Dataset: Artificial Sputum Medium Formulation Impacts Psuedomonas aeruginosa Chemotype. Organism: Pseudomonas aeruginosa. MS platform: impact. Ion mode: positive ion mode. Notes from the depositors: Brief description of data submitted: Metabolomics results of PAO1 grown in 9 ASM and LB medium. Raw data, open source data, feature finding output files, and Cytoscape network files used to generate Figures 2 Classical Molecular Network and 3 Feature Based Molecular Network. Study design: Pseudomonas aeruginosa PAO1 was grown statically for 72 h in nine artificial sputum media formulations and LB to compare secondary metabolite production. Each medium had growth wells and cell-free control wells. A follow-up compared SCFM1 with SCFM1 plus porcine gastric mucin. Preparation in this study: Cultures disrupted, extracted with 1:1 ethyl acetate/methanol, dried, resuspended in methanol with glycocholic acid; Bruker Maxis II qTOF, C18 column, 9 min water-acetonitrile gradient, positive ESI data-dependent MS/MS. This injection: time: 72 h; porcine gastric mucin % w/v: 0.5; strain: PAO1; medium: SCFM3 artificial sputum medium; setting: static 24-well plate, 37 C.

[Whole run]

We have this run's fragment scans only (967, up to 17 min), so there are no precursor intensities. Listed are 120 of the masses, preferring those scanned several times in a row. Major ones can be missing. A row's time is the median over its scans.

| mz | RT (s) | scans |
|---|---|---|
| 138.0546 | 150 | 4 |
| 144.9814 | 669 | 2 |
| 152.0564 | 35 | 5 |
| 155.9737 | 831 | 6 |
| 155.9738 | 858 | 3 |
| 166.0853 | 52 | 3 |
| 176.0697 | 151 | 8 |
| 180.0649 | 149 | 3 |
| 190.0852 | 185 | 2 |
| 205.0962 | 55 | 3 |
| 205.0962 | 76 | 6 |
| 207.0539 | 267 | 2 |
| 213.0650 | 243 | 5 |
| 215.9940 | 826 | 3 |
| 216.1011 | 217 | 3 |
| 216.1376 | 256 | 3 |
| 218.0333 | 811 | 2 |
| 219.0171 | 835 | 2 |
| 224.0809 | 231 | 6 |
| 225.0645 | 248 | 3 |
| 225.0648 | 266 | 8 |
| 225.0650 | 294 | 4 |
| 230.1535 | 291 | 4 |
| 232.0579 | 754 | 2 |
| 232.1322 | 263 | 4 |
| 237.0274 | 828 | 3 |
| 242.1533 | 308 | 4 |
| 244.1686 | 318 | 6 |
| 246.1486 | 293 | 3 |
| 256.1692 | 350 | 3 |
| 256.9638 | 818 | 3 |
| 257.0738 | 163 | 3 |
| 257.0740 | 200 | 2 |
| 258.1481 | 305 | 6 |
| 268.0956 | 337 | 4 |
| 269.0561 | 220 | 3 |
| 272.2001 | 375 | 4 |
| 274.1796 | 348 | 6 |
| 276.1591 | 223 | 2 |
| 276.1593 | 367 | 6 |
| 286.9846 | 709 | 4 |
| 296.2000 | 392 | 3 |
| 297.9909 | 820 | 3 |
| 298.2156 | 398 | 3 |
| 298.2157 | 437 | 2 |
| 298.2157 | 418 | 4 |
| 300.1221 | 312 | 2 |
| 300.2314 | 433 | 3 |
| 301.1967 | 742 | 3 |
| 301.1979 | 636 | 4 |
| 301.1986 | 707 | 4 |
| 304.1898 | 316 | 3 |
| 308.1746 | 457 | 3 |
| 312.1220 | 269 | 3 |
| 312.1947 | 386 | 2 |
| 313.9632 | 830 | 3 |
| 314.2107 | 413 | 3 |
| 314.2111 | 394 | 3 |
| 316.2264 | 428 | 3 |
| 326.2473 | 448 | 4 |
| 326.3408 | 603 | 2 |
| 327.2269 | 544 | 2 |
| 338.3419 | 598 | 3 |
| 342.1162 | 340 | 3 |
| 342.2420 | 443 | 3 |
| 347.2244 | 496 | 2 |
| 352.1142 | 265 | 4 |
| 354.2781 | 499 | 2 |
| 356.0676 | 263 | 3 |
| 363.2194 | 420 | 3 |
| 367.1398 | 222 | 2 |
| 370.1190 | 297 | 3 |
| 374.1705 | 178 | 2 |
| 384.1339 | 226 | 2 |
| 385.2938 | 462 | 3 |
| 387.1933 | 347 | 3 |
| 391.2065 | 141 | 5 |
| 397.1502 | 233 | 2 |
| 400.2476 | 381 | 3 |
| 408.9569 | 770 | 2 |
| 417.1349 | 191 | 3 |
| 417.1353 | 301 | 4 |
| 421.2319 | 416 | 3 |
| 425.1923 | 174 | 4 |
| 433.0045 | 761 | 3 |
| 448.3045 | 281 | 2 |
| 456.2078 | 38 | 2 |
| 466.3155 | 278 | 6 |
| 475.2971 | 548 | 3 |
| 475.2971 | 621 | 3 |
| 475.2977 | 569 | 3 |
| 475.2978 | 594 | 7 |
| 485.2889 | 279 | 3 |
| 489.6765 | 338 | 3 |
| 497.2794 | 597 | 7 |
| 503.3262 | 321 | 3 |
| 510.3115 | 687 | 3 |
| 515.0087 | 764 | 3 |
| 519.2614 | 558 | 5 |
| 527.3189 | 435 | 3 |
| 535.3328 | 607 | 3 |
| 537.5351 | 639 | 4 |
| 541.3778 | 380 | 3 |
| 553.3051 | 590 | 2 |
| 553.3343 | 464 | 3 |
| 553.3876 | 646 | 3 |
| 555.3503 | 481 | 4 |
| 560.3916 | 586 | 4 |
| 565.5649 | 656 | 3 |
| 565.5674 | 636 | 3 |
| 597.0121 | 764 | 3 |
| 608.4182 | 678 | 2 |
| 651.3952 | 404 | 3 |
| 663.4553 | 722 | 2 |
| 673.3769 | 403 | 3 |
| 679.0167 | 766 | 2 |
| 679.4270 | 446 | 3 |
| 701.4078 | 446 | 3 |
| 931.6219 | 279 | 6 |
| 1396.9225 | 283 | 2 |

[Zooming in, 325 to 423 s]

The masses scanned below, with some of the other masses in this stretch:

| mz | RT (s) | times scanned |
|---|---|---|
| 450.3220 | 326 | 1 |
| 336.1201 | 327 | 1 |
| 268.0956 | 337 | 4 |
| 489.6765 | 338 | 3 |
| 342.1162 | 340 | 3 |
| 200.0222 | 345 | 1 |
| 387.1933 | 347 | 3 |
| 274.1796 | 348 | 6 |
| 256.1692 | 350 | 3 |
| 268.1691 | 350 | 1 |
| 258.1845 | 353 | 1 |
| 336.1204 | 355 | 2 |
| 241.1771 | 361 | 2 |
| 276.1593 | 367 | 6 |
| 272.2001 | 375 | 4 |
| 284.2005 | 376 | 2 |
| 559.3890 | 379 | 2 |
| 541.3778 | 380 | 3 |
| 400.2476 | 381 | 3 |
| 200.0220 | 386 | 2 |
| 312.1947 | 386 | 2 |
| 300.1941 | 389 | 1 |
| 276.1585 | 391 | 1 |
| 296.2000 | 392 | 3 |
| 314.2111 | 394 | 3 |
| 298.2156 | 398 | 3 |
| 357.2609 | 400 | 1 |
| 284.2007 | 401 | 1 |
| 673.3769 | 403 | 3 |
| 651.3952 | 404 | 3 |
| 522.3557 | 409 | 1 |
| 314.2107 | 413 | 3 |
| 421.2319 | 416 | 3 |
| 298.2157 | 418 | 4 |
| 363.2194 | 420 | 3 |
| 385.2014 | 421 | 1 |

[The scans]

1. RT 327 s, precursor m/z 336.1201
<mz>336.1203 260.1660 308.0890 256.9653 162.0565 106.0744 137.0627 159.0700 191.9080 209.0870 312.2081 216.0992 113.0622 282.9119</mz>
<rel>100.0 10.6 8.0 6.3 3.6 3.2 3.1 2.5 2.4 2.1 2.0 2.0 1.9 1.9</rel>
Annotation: Tentative composition C18H19NNaO4+. A better scan would help confirm this.

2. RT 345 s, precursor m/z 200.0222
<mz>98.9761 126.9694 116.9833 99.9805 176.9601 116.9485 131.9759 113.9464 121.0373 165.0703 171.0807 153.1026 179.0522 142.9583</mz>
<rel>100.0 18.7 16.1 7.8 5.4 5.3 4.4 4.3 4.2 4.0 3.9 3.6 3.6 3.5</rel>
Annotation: Likely inorganic or metal-containing ion. Estimated probability 0.80.

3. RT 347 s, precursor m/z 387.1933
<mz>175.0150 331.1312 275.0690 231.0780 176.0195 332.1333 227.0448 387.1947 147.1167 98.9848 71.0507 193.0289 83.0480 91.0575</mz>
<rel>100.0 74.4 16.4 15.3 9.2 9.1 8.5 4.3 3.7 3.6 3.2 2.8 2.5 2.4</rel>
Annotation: Tentative composition C19H32O6P+. Estimated probability 0.66.
Chance of each structure for C19H31O6P [M+H]+: CC(C)(C)c1ccc(OP2(=O)OCC(CO)(CO)CO2)c(C(C)(C)C)c1 (in silico), p=0.18; none of these, p=0.82
Assigned peaks: 387.1947 precursor; 331.1312 C15H24O6P+ (C4H8 lost); 275.0690 C11H16O6P+ (C8H16 lost); 231.0780 C10H16O4P+ (C9H16O2 lost); 227.0448 C10H12O4P+ (C9H20O2 lost); 175.0150 C6H8O4P+

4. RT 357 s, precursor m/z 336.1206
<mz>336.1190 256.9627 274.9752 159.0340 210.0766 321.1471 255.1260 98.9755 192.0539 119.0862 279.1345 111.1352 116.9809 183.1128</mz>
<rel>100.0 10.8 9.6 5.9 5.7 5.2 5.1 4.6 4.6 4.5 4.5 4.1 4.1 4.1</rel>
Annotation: Tentative composition C18H19NNaO4+. A better scan would help confirm this.

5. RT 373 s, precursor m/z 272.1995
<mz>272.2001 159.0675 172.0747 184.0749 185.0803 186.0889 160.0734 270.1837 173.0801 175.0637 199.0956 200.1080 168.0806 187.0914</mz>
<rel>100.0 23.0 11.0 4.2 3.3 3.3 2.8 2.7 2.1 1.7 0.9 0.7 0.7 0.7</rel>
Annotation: Ion C18H26NO+, likely [M+H]+ of C18H25NO; structure open. A better scan would help confirm this. Estimated probability 0.81.
Chance of each structure for C18H25NO [M+H]+: 2-Nonylquinolin-4(1h)-One, CCCCCCCCCc1cc(=O)c2ccccc2[nH]1, p=0.25; none of these, p=0.75
Assigned peaks: 272.2001 precursor; 172.0747 C11H10NO+ (C7H16 lost)

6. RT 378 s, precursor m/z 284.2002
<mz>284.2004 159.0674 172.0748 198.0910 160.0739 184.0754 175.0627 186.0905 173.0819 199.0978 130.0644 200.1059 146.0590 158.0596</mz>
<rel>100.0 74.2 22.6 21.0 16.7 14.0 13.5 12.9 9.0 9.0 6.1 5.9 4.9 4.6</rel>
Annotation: Ion C19H26NO+, likely [M+H]+ of C19H25NO; structure open. Estimated probability 0.88. Class: Quinolines and derivatives.
Chance of each structure for C19H25NO [M+H]+: CCCCCCCC=CCc1cc(=O)c2ccccc2[nH]1 (in silico), p=0.10; none of these, p=0.90
Assigned peaks: 284.2004 precursor; 200.1059 C13H14NO+ (C6H12 lost); 198.0910 C13H12NO+ (C6H14 lost); 186.0905 C12H12NO+ (C7H14 lost); 184.0754 C12H10NO+ (C7H16 lost); 172.0748 C11H10NO+ (C8H16 lost); 158.0596 C10H8NO+ (C9H18 lost); 146.0590 C9H8NO+ (C10H18 lost); 130.0644 C9H8N+ (C10H18O lost)

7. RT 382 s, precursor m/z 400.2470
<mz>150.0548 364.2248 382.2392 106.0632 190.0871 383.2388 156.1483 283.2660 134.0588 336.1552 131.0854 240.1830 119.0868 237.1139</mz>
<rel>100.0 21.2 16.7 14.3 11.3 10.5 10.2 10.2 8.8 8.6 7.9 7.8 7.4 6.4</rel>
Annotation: Tentative composition C24H34NO4+. Estimated probability 0.61.
Chance of each structure for C24H33NO4 [M+H]+: Aspochalasin A, CC1=CC2C=C(C)C(C)C3C(CC(C)C)N=C(O)C23C(=O)CCC(=O)C(=O)CC1, p=0.20; Aspochalasin B, CC1=CC2C=C(C)C(C)C3C(CC(C)C)NC(=O)C23C(=O)C=CC(=O)C(O)CC1, p=0.09; none of these, p=0.71
Assigned peaks: 382.2392 C24H32NO3+ (H2O lost); 364.2248 C24H30NO2+ (2 H2O lost); 190.0871 C11H12NO2+; 150.0548 C8H8NO2+; 134.0588 C8H8NO+; 131.0854 C10H11+

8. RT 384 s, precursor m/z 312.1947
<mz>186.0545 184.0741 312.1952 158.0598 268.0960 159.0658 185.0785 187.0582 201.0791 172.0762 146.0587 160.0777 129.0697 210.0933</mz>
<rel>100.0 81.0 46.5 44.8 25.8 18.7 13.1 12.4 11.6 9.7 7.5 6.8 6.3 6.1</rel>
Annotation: Formula candidates: C20H26NO2+ 0.85. The first would be C20H25NO2 as [M+H]+. Under C20H26NO2+: fragments: 186.0545 C11H8NO2+, 172.0762 C11H10NO+, 158.0598 C10H8NO+, 146.0587 C9H8NO+, 129.0697 C10H9+.

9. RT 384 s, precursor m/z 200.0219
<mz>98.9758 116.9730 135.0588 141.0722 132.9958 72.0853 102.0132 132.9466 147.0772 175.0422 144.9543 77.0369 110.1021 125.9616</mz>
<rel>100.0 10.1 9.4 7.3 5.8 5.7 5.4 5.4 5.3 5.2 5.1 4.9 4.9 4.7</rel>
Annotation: Likely inorganic or metal-containing ion. A better scan would help confirm this. Estimated probability 0.78.

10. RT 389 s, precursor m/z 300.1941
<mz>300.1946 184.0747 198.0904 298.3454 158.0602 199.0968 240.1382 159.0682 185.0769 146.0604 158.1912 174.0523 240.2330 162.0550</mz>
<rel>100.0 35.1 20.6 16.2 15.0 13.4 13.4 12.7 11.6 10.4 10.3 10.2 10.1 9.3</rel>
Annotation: Low-mass fragments fit 158.1912 C10H24N+.

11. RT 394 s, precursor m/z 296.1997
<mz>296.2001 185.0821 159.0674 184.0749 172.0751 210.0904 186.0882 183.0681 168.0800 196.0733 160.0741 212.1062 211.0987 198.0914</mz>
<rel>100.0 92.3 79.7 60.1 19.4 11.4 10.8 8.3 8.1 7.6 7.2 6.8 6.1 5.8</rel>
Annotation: Formula candidates: C20H26NO+ 0.87. The first would be C20H25NO as [M+H]+. Under C20H26NO+: assigned product ions: 212.1062 C14H14NO+, 210.0904 C14H12NO+, 198.0914 C13H12NO+, 184.0749 C12H10NO+, 172.0751 C11H10NO+, 168.0800 C12H10N+, 160.0741 C10H10NO+.

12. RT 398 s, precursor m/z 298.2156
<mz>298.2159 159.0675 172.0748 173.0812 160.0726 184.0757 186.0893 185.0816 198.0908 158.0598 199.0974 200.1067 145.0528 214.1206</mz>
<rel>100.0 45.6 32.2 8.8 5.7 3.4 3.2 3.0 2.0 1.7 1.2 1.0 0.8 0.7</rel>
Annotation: [M+H]+ of C20H27NO; a weak lead is CCCCCCCCC=CCc1cc(=O)c2ccccc2[nH]1 or something close to it. Estimated probability 0.53. Class: Quinolines and derivatives.
Assigned peaks: 298.2159 precursor; 198.0908 C13H12NO+ (C7H16 lost); 184.0757 C12H10NO+ (C8H18 lost); 172.0748 C11H10NO+ (C9H18 lost)

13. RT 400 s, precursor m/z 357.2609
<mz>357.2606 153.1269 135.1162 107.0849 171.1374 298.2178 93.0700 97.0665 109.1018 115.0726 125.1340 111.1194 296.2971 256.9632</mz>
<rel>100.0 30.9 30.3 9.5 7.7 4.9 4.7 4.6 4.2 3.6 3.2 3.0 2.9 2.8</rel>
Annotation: Ion C20H37O5+, likely [M+H]+ of C20H36O5; structure open. A better scan would help confirm this. Estimated probability 0.71.
Assigned peaks: 357.2606 precursor; 171.1374 C10H19O2+ (C10H18O3 lost); 153.1269 C10H17O+; 135.1162 C10H15+; 109.1018 C8H13+; 107.0849 C8H11+; 93.0700 C7H9+

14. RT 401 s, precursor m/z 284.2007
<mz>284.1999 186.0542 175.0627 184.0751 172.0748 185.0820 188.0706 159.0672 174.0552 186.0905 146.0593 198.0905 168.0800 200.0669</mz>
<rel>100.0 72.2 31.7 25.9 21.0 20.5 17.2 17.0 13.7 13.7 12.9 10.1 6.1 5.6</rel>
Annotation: Likely calcium adduct ion: CaC13H30N3O+. Estimated probability 0.91.

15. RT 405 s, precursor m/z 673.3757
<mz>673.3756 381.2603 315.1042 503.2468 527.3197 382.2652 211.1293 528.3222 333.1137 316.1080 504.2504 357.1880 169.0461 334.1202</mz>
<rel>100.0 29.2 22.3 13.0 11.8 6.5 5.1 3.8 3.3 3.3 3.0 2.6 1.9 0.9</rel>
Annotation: [M+Na]+ of C32H58O13; a weak lead is Rha-Rha-C10-C10, CCCCCCCC(CC(=O)O)OC(=O)CC(CCCCCCC)OC1OC(C)C(O)C(O)C1OC1OC(C)C(O)C(O)C1O or something close to it. Estimated probability 0.67. Class: Fatty Acyls.
Assigned peaks: 673.3756 precursor; 211.1293 C10H20NaO3+; 169.0461 C6H10NaO4+

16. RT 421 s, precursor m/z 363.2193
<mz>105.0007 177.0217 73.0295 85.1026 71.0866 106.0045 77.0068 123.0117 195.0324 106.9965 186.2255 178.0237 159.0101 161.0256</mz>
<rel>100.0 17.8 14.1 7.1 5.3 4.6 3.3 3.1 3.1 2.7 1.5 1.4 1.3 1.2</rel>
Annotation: Tentative composition C18H35O5S+. Another ion of the same compound would help confirm this. Estimated probability 0.63.
Assigned peaks: 177.0217 C6H9O4S+ (C12H26O lost); 105.0007 C3H5O2S+; 73.0295 C3H5O2+; 71.0866 C5H11+

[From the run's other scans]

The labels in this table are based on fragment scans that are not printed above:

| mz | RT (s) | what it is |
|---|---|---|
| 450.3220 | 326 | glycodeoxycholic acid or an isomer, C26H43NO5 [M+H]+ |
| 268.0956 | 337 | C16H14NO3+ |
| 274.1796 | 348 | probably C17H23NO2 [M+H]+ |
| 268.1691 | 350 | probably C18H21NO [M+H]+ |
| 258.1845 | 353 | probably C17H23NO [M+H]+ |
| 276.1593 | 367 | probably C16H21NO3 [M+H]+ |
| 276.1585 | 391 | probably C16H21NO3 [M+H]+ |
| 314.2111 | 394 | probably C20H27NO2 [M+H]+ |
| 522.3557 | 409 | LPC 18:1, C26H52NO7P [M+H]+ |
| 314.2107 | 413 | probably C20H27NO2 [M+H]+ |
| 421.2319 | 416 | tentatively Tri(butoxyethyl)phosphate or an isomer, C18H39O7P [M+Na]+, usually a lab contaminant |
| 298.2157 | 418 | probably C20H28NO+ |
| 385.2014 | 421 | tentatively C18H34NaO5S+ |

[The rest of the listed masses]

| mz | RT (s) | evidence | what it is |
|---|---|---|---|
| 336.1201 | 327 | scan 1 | tentatively C18H19NNaO4+ |
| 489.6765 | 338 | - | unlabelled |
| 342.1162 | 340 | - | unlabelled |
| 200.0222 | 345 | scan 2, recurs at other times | probably an inorganic or metal-containing ion (perhaps background, or a peak's tail) |
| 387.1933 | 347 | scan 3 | tentatively C19H32O6P+ |
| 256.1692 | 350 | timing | probably [M+H-H2O]+ of the molecule that gives 274.1796 (C17H23NO2) |
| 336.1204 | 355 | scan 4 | tentatively C18H19NNaO4+ |
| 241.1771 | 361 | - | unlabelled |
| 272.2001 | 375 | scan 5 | probably C18H25NO [M+H]+ |
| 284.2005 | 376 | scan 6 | probably C19H25NO [M+H]+ |
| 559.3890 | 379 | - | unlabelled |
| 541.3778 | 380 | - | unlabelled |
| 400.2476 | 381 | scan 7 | tentatively C24H34NO4+ |
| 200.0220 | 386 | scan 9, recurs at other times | probably an inorganic or metal-containing ion (perhaps background, or a peak's tail) |
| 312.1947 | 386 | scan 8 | unlabelled |
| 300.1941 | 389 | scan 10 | unlabelled |
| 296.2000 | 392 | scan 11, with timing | probably [M+H-H2O]+ of the molecule that gives 314.2111 (C20H27NO2) |
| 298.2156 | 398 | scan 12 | tentatively CCCCCCCCC=CCc1cc(=O)c2ccccc2[nH]1 or an isomer, C20H27NO [M+H]+ |
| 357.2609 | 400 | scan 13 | probably C20H36O5 [M+H]+ |
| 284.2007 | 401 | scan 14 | probably a calcium adduct ion |
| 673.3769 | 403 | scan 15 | tentatively Rha-Rha-C10-C10 or an isomer, C32H58O13 [M+Na]+ |
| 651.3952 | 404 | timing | probably [M+H]+ of the molecule that gives 673.3769 (tentatively Rha-Rha-C10-C10 or an isomer) |
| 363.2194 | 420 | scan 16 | tentatively C18H35O5S+ |

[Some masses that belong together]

- At 348 s, 2 masses probably come from one molecule, C17H23NO2: 274.1796 [M+H]+ and 256.1692 [M+H-H2O]+.
- At 394 s, 2 masses probably come from one molecule, C20H27NO2: 314.2111 [M+H]+ and 296.2000 [M+H-H2O]+.
- At 403 s, 2 masses probably come from one molecule, tentatively Rha-Rha-C10-C10 or an isomer (C32H58O13): 673.3769 [M+Na]+ and 651.3952 [M+H]+.